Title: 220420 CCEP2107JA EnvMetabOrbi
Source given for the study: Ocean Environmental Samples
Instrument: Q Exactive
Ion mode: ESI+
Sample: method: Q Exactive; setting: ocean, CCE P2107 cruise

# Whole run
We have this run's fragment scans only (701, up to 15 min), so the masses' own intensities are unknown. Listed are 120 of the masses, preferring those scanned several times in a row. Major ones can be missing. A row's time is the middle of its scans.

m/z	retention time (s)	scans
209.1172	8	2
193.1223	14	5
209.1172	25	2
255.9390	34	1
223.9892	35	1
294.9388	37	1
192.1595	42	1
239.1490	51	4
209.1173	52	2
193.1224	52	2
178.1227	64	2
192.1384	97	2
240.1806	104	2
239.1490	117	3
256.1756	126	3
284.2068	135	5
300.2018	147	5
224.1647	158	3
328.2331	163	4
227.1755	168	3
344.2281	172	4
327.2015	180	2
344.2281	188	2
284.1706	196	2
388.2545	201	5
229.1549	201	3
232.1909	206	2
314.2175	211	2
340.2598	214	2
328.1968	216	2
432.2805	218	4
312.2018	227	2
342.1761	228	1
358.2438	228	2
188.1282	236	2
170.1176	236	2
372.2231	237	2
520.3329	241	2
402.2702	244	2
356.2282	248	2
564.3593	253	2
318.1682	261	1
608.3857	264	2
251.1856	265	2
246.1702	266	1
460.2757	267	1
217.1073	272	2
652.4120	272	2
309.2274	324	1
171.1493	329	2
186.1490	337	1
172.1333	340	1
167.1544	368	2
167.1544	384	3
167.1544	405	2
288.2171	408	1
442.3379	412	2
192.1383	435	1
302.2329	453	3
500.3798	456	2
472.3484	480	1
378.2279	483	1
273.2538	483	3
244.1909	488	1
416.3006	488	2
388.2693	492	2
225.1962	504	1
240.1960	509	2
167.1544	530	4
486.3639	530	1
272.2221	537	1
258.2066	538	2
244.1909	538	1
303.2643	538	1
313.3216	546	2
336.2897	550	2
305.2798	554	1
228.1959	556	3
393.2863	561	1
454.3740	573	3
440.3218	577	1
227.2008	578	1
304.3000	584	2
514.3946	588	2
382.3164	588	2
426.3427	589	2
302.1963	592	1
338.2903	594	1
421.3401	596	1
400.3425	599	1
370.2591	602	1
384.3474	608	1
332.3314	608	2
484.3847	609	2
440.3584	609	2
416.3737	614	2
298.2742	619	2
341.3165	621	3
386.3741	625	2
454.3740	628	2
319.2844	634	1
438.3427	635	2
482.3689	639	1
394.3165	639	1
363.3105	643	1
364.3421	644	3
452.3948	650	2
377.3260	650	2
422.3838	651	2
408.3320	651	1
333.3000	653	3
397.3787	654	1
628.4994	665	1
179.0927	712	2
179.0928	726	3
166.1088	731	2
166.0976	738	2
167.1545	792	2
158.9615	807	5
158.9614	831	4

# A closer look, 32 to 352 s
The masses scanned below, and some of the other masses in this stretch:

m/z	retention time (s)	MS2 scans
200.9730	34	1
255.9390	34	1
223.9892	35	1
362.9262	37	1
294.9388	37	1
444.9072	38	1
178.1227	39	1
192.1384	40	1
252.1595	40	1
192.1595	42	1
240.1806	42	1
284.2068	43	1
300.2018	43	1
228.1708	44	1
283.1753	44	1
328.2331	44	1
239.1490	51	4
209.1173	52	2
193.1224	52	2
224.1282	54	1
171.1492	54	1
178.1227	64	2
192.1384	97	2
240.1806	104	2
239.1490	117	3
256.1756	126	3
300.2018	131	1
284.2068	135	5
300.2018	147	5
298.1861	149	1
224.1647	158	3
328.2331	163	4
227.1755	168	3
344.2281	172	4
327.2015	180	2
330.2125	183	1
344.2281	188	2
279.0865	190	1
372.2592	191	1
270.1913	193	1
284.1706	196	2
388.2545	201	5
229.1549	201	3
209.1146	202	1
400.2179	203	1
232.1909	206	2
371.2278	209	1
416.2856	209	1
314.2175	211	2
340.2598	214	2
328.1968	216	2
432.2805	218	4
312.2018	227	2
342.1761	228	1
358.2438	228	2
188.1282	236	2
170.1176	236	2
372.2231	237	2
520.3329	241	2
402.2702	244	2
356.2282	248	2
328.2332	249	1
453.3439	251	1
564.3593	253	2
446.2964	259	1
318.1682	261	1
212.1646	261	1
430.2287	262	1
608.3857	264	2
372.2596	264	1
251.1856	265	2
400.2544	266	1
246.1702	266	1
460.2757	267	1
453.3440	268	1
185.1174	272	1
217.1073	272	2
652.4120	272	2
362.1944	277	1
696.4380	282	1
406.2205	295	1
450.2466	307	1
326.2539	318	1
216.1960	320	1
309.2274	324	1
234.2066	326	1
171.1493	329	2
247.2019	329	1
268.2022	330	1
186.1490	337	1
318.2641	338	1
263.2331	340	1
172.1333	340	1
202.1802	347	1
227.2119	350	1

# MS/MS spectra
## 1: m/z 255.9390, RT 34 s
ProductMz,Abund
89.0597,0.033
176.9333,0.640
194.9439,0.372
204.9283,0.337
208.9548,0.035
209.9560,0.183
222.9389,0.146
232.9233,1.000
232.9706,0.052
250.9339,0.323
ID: Likely inorganic or metal-containing ion. Estimated probability 0.80.

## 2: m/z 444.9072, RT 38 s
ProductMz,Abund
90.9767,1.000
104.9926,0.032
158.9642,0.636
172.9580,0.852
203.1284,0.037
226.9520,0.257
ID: Likely inorganic or metal-containing ion. Estimated probability 0.80.

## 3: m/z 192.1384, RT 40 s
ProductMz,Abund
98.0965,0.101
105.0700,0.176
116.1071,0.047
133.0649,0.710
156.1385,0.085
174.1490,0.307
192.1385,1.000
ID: Losses from the precursor: C3H9N to 133.0649. Ion formula probably C12H18NO+. The call may need more than this one scan. Estimated probability 0.84.
Ranked candidates for C12H18NO [M]+: (4-acetylphenyl)methyl-trimethylazanium, CC(=O)c1ccc(C[N+](C)(C)C)cc1 (33%); trimethyl-(2-oxo-3-phenylpropyl)azanium, C[N+](C)(C)CC(=O)Cc1ccccc1 (4%); trimethyl-(2-oxo-1-phenylpropyl)azanium, CC(=O)C(c1ccccc1)[N+](C)(C)C (4%); other (59%)

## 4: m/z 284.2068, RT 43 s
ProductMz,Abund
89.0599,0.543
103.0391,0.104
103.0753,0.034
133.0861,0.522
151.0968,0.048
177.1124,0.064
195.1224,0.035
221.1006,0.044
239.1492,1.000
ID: Losses from the precursor: C2H7N to 239.1492. Peaks explained: 239.1492 C10H23O6+, 133.0861 C6H13O3+, 89.0599 C4H9O2+. [M+NH4]+ of C12H26O6; best candidate, uncertain: 3,6,9,12,15-Pentaoxaheptadecan-1-ol, CCOCCOCCOCCOCCOCCO. Estimated probability 0.54. Likely class: Organooxygen compounds.
Ranked candidates for C12H26O6 [M+NH4]+: 3,6,9,12,15-Pentaoxaheptadecan-1-ol, CCOCCOCCOCCOCCOCCO (54%); other (46%)

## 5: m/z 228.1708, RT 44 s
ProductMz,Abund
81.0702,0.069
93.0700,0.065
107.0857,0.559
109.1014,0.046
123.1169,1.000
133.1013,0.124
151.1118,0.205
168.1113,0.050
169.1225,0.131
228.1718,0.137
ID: Small ions: 169.1225 C10H17O2+, 151.1118 C10H15O+, 133.1013 C10H13+, 123.1169 C9H15+, 107.0857 C8H11+. Formula candidates: C11H22N3O2+, score 0.44. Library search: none.

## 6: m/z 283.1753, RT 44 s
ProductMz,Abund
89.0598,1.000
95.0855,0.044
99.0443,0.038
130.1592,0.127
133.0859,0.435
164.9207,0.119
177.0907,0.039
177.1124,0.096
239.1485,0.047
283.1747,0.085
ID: Assigned product ions: 177.1124 C8H17O4+, 133.0859 C6H13O3+, 89.0598 C4H9O2+. Likely Hexaethylene glycol, OCCOCCOCCOCCOCCOCCO (C12H26O7, [M+H]+). Estimated probability 0.80. Likely class: Organooxygen compounds.
Ranked candidates for C12H26O7 [M+H]+: Hexaethylene glycol, OCCOCCOCCOCCOCCOCCO (80%); other (20%)

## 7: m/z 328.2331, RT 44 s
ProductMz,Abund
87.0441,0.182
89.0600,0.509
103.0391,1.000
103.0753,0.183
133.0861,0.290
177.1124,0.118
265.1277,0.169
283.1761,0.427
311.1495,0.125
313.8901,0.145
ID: Losses from the precursor: C2H7N to 283.1761. Fragments: 283.1761 C12H27O7+, 103.0391 C4H7O3+, 89.0600 C4H9O2+. C14H34NO7+; most likely C14H30O7 as [M+NH4]+. No structure assigned. Estimated probability 0.87.

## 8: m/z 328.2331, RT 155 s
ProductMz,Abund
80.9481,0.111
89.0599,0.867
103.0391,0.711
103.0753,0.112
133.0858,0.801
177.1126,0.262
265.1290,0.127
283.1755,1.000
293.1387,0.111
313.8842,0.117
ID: Losses from the precursor: C2H7N to 283.1755. C14H34NO7+; most likely C14H30O7 as [M+NH4]+. No structure assigned. Estimated probability 0.87. Likely class: Organooxygen compounds.
Ranked candidates for C14H30O7 [M+NH4]+: CCOCCOCCOCCOCCOCCOCCO (38%); CCC(O)COCCOCCOCCOCCOCCO (4%); other (58%)

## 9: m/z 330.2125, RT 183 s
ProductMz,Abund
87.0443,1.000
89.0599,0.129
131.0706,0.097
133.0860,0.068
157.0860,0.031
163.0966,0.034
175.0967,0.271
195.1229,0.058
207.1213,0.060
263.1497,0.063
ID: Small ions: 89.0599 C4H9O2+, 87.0443 C4H7O2+. No formula scored well. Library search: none.

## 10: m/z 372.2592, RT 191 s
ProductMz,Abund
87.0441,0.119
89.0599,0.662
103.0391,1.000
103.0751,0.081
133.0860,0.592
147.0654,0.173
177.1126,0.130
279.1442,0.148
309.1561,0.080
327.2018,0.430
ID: Losses from the precursor: C2H7N to 327.2018. C16H38NO8+; most likely C16H34O8 as [M+NH4]+. No structure assigned. Estimated probability 0.83.
Ranked candidates for C16H34O8 [M+NH4]+: CCOCCOCCOCCOCCOCCOCCOCCO (13%); other (87%)

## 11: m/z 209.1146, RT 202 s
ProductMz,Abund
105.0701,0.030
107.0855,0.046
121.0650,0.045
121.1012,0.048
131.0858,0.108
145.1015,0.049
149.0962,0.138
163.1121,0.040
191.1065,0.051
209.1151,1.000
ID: Ion formula probably C10H18NaO3+. The call may need more than this one scan. Estimated probability 0.74.

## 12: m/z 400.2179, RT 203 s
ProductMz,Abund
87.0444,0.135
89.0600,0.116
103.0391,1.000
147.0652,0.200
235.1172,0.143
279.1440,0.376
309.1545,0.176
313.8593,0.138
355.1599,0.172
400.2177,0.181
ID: Losses from the precursor: C2H7N to 355.1599, C3H9NO2 to 309.1545. C16H34NO10+; most likely C16H30O10 as [M+NH4]+. No structure assigned. Estimated probability 0.79.
Ranked candidates for C16H30O10 [M+NH4]+: CCOC(=O)COCCOCCOCCOCCOCCOCC(=O)O (in silico) (16%); COC(=O)COCCOCCOCCOCCOCCOCC(=O)OC (4%); COC(=O)CCOCCOCCOCCOCCOCCOCC(=O)O (4%); other (76%)

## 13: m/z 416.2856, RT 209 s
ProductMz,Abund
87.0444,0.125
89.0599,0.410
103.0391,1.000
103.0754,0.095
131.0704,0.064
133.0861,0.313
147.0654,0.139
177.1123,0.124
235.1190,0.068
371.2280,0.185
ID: Losses from the precursor: C2H7N to 371.2280. Assigned product ions: 103.0391 C4H7O3+, 89.0599 C4H9O2+. C18H42NO9+; most likely C18H38O9 as [M+NH4]+. No structure assigned. Estimated probability 0.76. Likely class: Organooxygen compounds.

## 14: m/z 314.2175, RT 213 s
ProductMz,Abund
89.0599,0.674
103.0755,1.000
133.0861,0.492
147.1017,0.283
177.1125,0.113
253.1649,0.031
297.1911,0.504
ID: Losses from the precursor: NH3 to 297.1911. Likely hexaethylene glycol monomethyl ether, COCCOCCOCCOCCOCCOCCO (C13H28O7, [M+NH4]+). Estimated probability 0.80. Likely class: Organooxygen compounds.
Ranked candidates for C13H28O7 [M+NH4]+: hexaethylene glycol monomethyl ether, COCCOCCOCCOCCOCCOCCO (80%); other (20%)

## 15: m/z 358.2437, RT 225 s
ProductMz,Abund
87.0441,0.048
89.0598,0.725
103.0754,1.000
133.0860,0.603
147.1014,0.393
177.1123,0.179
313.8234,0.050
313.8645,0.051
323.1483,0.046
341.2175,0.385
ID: Losses from the precursor: NH3 to 341.2175. Likely COCCOCCOCCOCCOCCOCCOCCO (C15H32O8, [M+NH4]+). Estimated probability 0.76. Likely class: Organooxygen compounds.
Ranked candidates for C15H32O8 [M+NH4]+: COCCOCCOCCOCCOCCOCCOCCO (76%); other (24%)

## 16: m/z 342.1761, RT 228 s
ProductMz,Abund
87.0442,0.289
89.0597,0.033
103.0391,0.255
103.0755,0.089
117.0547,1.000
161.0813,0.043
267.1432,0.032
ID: [M+NH4]+ of C13H24O9; best candidate, uncertain: COC(=O)COCCOCCOCCOCCOCC(=O)O. Estimated probability 0.58. Likely class: Carboxylic acids and derivatives.
Ranked candidates for C13H24O9 [M+NH4]+: COC(=O)COCCOCCOCCOCCOCC(=O)O (58%); other (42%)

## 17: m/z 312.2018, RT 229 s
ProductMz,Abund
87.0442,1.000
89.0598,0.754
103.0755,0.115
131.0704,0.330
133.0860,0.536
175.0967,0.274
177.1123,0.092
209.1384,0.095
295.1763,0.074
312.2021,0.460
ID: Assigned product ions: 209.1384 C9H21O5+, 133.0860 C6H13O3+, 131.0704 C6H11O3+, 103.0755 C5H11O2+, 89.0598 C4H9O2+, 87.0442 C4H7O2+. C13H30NO7+; most likely C13H26O7 as [M+NH4]+. No structure assigned. Estimated probability 0.80.
Ranked candidates for C13H26O7 [M+NH4]+: COCCOCCOCCOCCOCCC(=O)OC (29%); OCCOCCOCCOCCOCCOCC1CO1 (4%); COCCOCCOCCOCCOCCOCC=O (4%); other (63%)

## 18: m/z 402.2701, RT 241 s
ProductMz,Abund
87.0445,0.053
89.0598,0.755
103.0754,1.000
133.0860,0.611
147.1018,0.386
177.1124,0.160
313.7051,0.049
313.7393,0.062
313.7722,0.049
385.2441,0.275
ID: Losses from the precursor: NH3 to 385.2441. Fragments: 385.2441 C17H37O9+, 177.1124 C8H17O4+, 147.1018 C7H15O3+, 133.0860 C6H13O3+, 103.0754 C5H11O2+, 89.0598 C4H9O2+. Likely COCCOCCOCCOCCOCCOCCOCCOCCO (C17H36O9, [M+NH4]+). Estimated probability 0.76. Likely class: Organooxygen compounds.
Ranked candidates for C17H36O9 [M+NH4]+: COCCOCCOCCOCCOCCOCCOCCOCCO (76%); other (24%)

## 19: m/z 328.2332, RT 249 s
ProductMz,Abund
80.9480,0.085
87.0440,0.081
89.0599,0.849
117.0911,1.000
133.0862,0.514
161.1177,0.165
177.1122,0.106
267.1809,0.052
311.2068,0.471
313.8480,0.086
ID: Losses from the precursor: NH3 to 311.2068. Assigned product ions: 311.2068 C14H31O7+, 177.1122 C8H17O4+, 161.1177 C8H17O3+, 133.0862 C6H13O3+, 117.0911 C6H13O2+, 89.0599 C4H9O2+. Likely CCOCCOCCOCCOCCOCCOCCO (C14H30O7, [M+NH4]+). Estimated probability 0.73. Likely class: Organooxygen compounds.
Ranked candidates for C14H30O7 [M+NH4]+: CCOCCOCCOCCOCCOCCOCCO (73%); other (27%)

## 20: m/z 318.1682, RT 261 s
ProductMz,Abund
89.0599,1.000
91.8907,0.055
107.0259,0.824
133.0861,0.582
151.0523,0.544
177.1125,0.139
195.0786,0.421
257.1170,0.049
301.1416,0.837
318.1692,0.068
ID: Losses from the precursor: NH3 to 301.1416. [M+NH4]+ of C12H25ClO6; best candidate, uncertain: OCCOCCOCCOCCOCCOCCCl. Estimated probability 0.54.
Ranked candidates for C12H25ClO6 [M+NH4]+: OCCOCCOCCOCCOCCOCCCl (54%); other (46%)

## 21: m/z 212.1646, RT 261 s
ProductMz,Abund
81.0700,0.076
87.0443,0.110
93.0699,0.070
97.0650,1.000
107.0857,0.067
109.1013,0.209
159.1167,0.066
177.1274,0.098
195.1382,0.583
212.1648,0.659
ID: Composition C12H22NO2+; not identified further. Estimated probability 0.99.

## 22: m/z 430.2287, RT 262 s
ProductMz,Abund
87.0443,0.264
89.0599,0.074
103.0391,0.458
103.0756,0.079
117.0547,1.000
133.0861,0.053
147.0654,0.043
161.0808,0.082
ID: Likely COC(=O)COCCOCCOCCOCCOCCOCCOCC(=O)O (C17H32O11, [M+NH4]+). Estimated probability 0.74. Likely class: Carboxylic acids and derivatives.
Ranked candidates for C17H32O11 [M+NH4]+: COC(=O)COCCOCCOCCOCCOCCOCCOCC(=O)O (74%); other (26%)

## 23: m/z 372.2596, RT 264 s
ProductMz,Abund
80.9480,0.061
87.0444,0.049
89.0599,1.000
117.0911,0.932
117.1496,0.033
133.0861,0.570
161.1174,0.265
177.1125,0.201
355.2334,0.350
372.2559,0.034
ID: Losses from the precursor: NH3 to 355.2334. Assigned product ions: 117.0911 C6H13O2+, 89.0599 C4H9O2+. Likely CCOCCOCCOCCOCCOCCOCCOCCO (C16H34O8, [M+NH4]+). Estimated probability 0.71. Likely class: Organooxygen compounds.
Ranked candidates for C16H34O8 [M+NH4]+: CCOCCOCCOCCOCCOCCOCCOCCO (71%); other (29%)

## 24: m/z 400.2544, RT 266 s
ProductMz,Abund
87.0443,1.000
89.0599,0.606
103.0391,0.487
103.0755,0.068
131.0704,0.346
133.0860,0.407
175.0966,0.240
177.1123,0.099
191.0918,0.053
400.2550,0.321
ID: C17H38NO9+; most likely C17H34O9 as [M+NH4]+. No structure assigned. Estimated probability 0.94.

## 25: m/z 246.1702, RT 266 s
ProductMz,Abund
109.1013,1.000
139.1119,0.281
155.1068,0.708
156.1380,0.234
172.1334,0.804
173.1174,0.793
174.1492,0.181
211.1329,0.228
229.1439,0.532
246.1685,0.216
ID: Peaks explained: 173.1174 C9H17O3+, 172.1334 C9H18NO2+, 109.1013 C8H13+. Composition C12H24NO4+; not identified further. Estimated probability 1.00.

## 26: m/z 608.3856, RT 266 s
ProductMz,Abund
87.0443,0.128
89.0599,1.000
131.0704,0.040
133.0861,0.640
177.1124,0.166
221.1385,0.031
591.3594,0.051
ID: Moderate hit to HO-PEG13-OH, C(COCCOCCOCCOCCOCCOCCOCCOCCOCCO)OCCOCCOCCO; C26H54O14 as [M+NH4]+. The formula is firmer than the structure.

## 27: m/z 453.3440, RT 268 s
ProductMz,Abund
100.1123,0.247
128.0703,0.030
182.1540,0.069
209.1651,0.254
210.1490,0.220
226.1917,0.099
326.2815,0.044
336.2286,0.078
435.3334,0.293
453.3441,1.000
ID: Composition C24H45N4O4+; not identified further. Estimated probability 1.00.

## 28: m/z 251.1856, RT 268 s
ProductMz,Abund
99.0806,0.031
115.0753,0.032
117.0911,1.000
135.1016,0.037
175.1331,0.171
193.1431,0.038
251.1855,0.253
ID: Assigned product ions: 175.1331 C9H19O3+, 117.0911 C6H13O2+. C12H27O5+; most likely C12H26O5 as [M+H]+. No structure assigned. Estimated probability 0.99. Likely class: Organooxygen compounds.
Ranked candidates for C12H26O5 [M+H]+: CC(O)COCC(C)OC(C)COCC(C)O (29%); Tetrapropylene glycol, CC(O)COC(C)COC(C)COC(C)CO (18%); CC(O)COC(C)COCC(C)OCC(C)O (17%); 1-[2-[2-(2-hydroxypropoxy)propoxy]propoxy]propan-2-ol, CC(O)COCC(C)OCC(C)OCC(C)O (9%); 3-[3-[3-(3-hydroxypropoxy)propoxy]propoxy]propan-1-ol, OCCCOCCCOCCCOCCCO (9%); other (18%)

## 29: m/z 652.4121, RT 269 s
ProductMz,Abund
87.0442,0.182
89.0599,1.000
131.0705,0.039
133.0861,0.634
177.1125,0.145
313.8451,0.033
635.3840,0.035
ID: C28H58O15, [M+NH4]+: HO-PEG14-OH or an isomer (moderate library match). C(COCCOCCO)OCCOCCOCCOCCOCCOCCOCCOCCOCCOCCOCCO

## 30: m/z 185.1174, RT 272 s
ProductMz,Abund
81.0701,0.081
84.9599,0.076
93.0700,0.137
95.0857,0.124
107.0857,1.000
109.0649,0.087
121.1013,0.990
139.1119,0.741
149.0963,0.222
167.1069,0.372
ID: Assigned product ions: 121.1013 C9H13+, 107.0857 C8H11+. Composition C10H17O3+; not identified further. Estimated probability 1.00.

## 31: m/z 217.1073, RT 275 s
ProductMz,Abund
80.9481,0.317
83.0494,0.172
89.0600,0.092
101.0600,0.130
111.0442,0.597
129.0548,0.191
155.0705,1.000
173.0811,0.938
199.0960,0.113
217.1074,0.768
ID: Assigned product ions: 173.0811 C8H13O4+, 155.0705 C8H11O3+. Composition C10H17O5+; not identified further. Estimated probability 0.95.

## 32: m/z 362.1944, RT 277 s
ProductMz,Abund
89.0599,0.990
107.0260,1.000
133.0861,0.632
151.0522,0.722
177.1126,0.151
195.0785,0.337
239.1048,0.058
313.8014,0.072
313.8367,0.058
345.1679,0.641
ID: Losses from the precursor: NH3 to 345.1679. Assigned ions: 107.0260 C4H8ClO+, 89.0599 C4H9O2+. [M+NH4]+ of C14H29ClO7; best candidate, uncertain: OCCOCCOCCOCCOCCOCCOCCCl. Estimated probability 0.63.
Ranked candidates for C14H29ClO7 [M+NH4]+: OCCOCCOCCOCCOCCOCCOCCCl (63%); other (37%)

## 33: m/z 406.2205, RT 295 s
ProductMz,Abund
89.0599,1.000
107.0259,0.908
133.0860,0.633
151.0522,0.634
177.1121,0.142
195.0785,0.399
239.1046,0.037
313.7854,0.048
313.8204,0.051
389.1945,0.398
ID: Losses from the precursor: NH3 to 389.1945. Peaks explained: 151.0522 C6H12ClO2+, 133.0860 C6H13O3+, 107.0259 C4H8ClO+, 89.0599 C4H9O2+. [M+NH4]+ of C16H33ClO8; best candidate, uncertain: OCCOCCOCCOCCOCCOCCOCCOCCCl. Estimated probability 0.68. Likely class: Organooxygen compounds.
Ranked candidates for C16H33ClO8 [M+NH4]+: OCCOCCOCCOCCOCCOCCOCCOCCCl (68%); other (32%)

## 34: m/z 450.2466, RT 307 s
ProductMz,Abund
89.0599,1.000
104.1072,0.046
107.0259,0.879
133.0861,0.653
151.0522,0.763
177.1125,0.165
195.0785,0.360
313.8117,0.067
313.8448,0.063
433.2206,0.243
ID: Losses from the precursor: NH3 to 433.2206. Likely OCCOCCOCCOCCOCCOCCOCCOCCOCCCl (C18H37ClO9, [M+NH4]+). Estimated probability 0.77. Likely class: Organooxygen compounds.
Ranked candidates for C18H37ClO9 [M+NH4]+: OCCOCCOCCOCCOCCOCCOCCOCCOCCCl (77%); other (23%)

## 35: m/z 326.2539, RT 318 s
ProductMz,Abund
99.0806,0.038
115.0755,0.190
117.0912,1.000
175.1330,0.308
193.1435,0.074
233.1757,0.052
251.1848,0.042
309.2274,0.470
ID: Losses from the precursor: NH3 to 309.2274. Peaks explained: 309.2274 C15H33O6+, 233.1757 C12H25O4+, 193.1435 C9H21O4+, 175.1330 C9H19O3+, 117.0912 C6H13O2+, 115.0755 C6H11O2+. [M+NH4]+ of C15H32O6; a weak lead is PPG (5), CC(O)COC(C)COC(C)COC(C)COC(C)CO or something close to it. Estimated probability 0.57. Likely class: Organooxygen compounds.
Ranked candidates for C15H32O6 [M+NH4]+: PPG (5), CC(O)COC(C)COC(C)COC(C)COC(C)CO (33%); OCCCOCCCOCCCOCCCOCCCO (22%); CC(O)COCC(C)OCC(C)OCC(C)OCC(C)O (in silico) (6%); CC(O)COC(C)COCC(C)OCC(C)OCC(C)O (4%); CC(O)COCC(C)OC(C)COCC(C)OC(C)CO (3%); other (32%)

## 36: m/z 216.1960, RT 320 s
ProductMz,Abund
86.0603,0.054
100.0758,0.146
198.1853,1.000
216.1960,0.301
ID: Peaks explained: 198.1853 C12H24NO+, 100.0758 C5H10NO+. C12H26NO2+; most likely C12H25NO2 as [M+H]+. No structure assigned. Estimated probability 0.98.

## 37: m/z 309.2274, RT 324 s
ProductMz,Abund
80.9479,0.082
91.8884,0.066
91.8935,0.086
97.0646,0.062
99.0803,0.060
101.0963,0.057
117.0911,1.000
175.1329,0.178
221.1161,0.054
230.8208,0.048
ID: Fragment formulas: 175.1329 C9H19O3+, 117.0911 C6H13O2+, 101.0963 C6H13O+, 99.0803 C6H11O+, 97.0646 C6H9O+. C15H33O6+; most likely C15H32O6 as [M+H]+. No structure assigned. Estimated probability 0.96. Likely class: Organooxygen compounds.
Ranked candidates for C15H32O6 [M+H]+: PPG (5), CC(O)COC(C)COC(C)COC(C)COC(C)CO (19%); OCCCOCCCOCCCOCCCOCCCO (10%); CC(O)COCC(C)OC(C)COCC(C)OC(C)CO (8%); CC(O)COC(C)COCC(C)OCC(C)OCC(C)O (5%); CC(O)COCC(C)OCC(C)OCC(C)OCC(C)O (in silico) (3%); other (55%)

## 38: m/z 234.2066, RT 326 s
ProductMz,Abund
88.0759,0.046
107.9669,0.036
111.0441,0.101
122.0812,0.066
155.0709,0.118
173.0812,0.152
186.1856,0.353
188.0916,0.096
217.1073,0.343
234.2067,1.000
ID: [M+H]+ of C12H27NO3; best candidate, uncertain: N,N-bis(2-hydroxyethyl)octan-1-amine oxide, CCCCCCCC[N+]([O-])(CCO)CCO.

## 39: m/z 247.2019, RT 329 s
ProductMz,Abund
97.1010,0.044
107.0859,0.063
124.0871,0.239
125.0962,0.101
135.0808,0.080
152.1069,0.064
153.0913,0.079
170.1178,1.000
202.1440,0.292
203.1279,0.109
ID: Losses from the precursor: C2H7N to 202.1440. Fragments: 202.1440 C10H20NO3+, 170.1178 C9H16NO2+, 125.0962 C8H13O+. Ion formula probably C12H27N2O3+. Estimated probability 0.63.

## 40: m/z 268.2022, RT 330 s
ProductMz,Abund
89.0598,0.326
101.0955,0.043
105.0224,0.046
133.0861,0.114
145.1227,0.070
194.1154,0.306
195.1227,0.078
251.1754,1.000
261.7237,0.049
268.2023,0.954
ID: Losses from the precursor: NH3 to 251.1754. Ion formula probably C14H26N3O2+. Estimated probability 0.63.

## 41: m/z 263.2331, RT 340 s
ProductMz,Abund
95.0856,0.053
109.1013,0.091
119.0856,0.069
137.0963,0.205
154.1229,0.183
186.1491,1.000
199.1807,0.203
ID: Formula candidates: C13H31N2O3+, score 0.58. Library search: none.

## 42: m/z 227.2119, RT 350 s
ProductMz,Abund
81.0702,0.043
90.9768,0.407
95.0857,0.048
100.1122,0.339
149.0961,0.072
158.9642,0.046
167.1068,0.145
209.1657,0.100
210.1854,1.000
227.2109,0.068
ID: Losses from the precursor: NH3 to 210.1854. Ion formula probably C13H27N2O+. Estimated probability 0.79.

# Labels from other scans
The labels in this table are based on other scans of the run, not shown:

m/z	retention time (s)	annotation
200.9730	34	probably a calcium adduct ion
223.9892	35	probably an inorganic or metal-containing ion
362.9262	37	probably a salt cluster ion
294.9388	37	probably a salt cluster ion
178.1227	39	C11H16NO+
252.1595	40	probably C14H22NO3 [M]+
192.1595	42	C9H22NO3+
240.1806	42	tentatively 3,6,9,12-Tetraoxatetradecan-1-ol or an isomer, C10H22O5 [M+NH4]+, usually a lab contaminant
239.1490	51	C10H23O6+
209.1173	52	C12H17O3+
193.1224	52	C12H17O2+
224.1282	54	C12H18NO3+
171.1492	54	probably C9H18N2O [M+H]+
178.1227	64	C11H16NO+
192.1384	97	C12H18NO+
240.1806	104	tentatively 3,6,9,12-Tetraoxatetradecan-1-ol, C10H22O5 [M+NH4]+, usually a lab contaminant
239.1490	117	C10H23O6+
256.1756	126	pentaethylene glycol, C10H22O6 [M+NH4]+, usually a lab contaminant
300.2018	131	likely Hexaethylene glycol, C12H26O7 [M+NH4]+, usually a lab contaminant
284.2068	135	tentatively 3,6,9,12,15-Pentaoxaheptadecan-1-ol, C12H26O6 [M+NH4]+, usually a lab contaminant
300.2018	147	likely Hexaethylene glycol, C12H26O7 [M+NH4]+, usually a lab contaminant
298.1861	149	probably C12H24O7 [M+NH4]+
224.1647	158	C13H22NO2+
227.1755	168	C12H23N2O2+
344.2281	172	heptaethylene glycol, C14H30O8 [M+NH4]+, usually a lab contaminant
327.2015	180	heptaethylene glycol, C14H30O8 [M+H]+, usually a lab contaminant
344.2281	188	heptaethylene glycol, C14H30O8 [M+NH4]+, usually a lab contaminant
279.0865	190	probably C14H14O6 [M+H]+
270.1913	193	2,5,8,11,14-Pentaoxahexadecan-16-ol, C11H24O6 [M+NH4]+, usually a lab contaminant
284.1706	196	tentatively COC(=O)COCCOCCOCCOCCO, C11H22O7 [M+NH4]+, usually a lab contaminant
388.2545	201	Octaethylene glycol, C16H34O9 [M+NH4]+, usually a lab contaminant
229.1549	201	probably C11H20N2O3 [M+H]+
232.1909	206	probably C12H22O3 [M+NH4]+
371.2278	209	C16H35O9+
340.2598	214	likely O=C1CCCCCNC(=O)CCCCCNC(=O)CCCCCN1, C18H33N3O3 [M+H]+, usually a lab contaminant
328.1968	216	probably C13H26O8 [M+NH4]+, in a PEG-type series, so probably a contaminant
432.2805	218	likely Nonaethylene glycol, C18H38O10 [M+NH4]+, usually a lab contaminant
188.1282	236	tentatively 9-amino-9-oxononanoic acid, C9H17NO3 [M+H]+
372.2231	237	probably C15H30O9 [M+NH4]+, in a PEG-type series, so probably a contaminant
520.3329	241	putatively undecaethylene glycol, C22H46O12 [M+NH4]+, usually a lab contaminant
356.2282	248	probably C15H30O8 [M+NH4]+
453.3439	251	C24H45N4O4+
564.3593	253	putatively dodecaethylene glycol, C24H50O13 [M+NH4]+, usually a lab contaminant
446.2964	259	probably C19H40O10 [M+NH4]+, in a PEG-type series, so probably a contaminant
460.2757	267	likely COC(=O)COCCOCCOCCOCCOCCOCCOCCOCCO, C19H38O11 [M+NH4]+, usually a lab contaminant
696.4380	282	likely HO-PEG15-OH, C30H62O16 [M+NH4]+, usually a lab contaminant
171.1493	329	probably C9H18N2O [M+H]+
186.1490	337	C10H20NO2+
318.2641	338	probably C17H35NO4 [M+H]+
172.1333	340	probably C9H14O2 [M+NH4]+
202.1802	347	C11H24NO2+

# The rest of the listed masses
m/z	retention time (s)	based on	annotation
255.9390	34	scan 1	probably an inorganic or metal-containing ion
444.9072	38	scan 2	probably an inorganic or metal-containing ion
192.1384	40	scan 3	tentatively C12H18NO+
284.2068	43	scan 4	tentatively 3,6,9,12,15-Pentaoxaheptadecan-1-ol, C12H26O6 [M+NH4]+, usually a lab contaminant
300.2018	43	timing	probably [M+NH4]+ of the molecule that gives 283.1753 (likely Hexaethylene glycol), usually a lab contaminant
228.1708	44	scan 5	unlabelled
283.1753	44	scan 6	likely Hexaethylene glycol, C12H26O7 [M+H]+, usually a lab contaminant
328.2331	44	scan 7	probably C14H30O7 [M+NH4]+
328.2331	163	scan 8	probably C14H30O7 [M+NH4]+, in a PEG-type series, so probably a contaminant
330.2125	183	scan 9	unlabelled
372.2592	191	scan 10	probably C16H34O8 [M+NH4]+, in a PEG-type series, so probably a contaminant
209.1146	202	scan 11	tentatively C10H18NaO3+
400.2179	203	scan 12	probably C16H30O10 [M+NH4]+
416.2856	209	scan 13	probably C18H38O9 [M+NH4]+, in a PEG-type series, so probably a contaminant
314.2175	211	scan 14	likely hexaethylene glycol monomethyl ether, C13H28O7 [M+NH4]+, usually a lab contaminant
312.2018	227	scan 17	probably C13H26O7 [M+NH4]+
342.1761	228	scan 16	tentatively COC(=O)COCCOCCOCCOCCOCC(=O)O, C13H24O9 [M+NH4]+, usually a lab contaminant
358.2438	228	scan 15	likely COCCOCCOCCOCCOCCOCCOCCO, C15H32O8 [M+NH4]+, usually a lab contaminant
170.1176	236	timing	probably [M+H-H2O]+ of the molecule that gives 188.1282 (tentatively 9-amino-9-oxononanoic acid)
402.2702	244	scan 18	likely COCCOCCOCCOCCOCCOCCOCCOCCO, C17H36O9 [M+NH4]+, usually a lab contaminant
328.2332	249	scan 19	likely CCOCCOCCOCCOCCOCCOCCO, C14H30O7 [M+NH4]+, usually a lab contaminant
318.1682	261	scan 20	tentatively OCCOCCOCCOCCOCCOCCCl, C12H25ClO6 [M+NH4]+, usually a lab contaminant
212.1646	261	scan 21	C12H22NO2+
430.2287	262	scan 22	likely COC(=O)COCCOCCOCCOCCOCCOCCOCC(=O)O, C17H32O11 [M+NH4]+, usually a lab contaminant
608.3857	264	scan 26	tentatively HO-PEG13-OH or an isomer, C26H54O14 [M+NH4]+, usually a lab contaminant
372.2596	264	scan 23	likely CCOCCOCCOCCOCCOCCOCCOCCO, C16H34O8 [M+NH4]+, usually a lab contaminant
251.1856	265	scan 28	probably C12H26O5 [M+H]+
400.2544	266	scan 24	probably C17H34O9 [M+NH4]+
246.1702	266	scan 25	C12H24NO4+
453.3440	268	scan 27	C24H45N4O4+
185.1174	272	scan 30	C10H17O3+
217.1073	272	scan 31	C10H17O5+
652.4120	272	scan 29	tentatively HO-PEG14-OH or an isomer, C28H58O15 [M+NH4]+, usually a lab contaminant
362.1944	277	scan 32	tentatively OCCOCCOCCOCCOCCOCCOCCCl, C14H29ClO7 [M+NH4]+, usually a lab contaminant
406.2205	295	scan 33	tentatively OCCOCCOCCOCCOCCOCCOCCOCCCl, C16H33ClO8 [M+NH4]+, usually a lab contaminant
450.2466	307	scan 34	likely OCCOCCOCCOCCOCCOCCOCCOCCOCCCl, C18H37ClO9 [M+NH4]+, usually a lab contaminant
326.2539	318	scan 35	tentatively PPG (5) or an isomer, C15H32O6 [M+NH4]+, usually a lab contaminant
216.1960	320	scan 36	probably C12H25NO2 [M+H]+
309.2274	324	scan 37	probably C15H32O6 [M+H]+
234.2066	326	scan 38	tentatively N,N-bis(2-hydroxyethyl)octan-1-amine oxide, C12H27NO3 [M+H]+, usually a lab contaminant
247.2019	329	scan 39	tentatively C12H27N2O3+
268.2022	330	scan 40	tentatively C14H26N3O2+
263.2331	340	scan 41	unlabelled
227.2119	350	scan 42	tentatively C13H27N2O+

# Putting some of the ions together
- At 44 s, 2 masses probably come from one molecule, likely Hexaethylene glycol (C12H26O7), usually a lab contaminant: 283.1753 [M+H]+ and 300.2018 [M+NH4]+.
- At 236 s, 2 masses probably come from one molecule, tentatively 9-amino-9-oxononanoic acid (C9H17NO3): 188.1282 [M+H]+ and 170.1176 [M+H-H2O]+.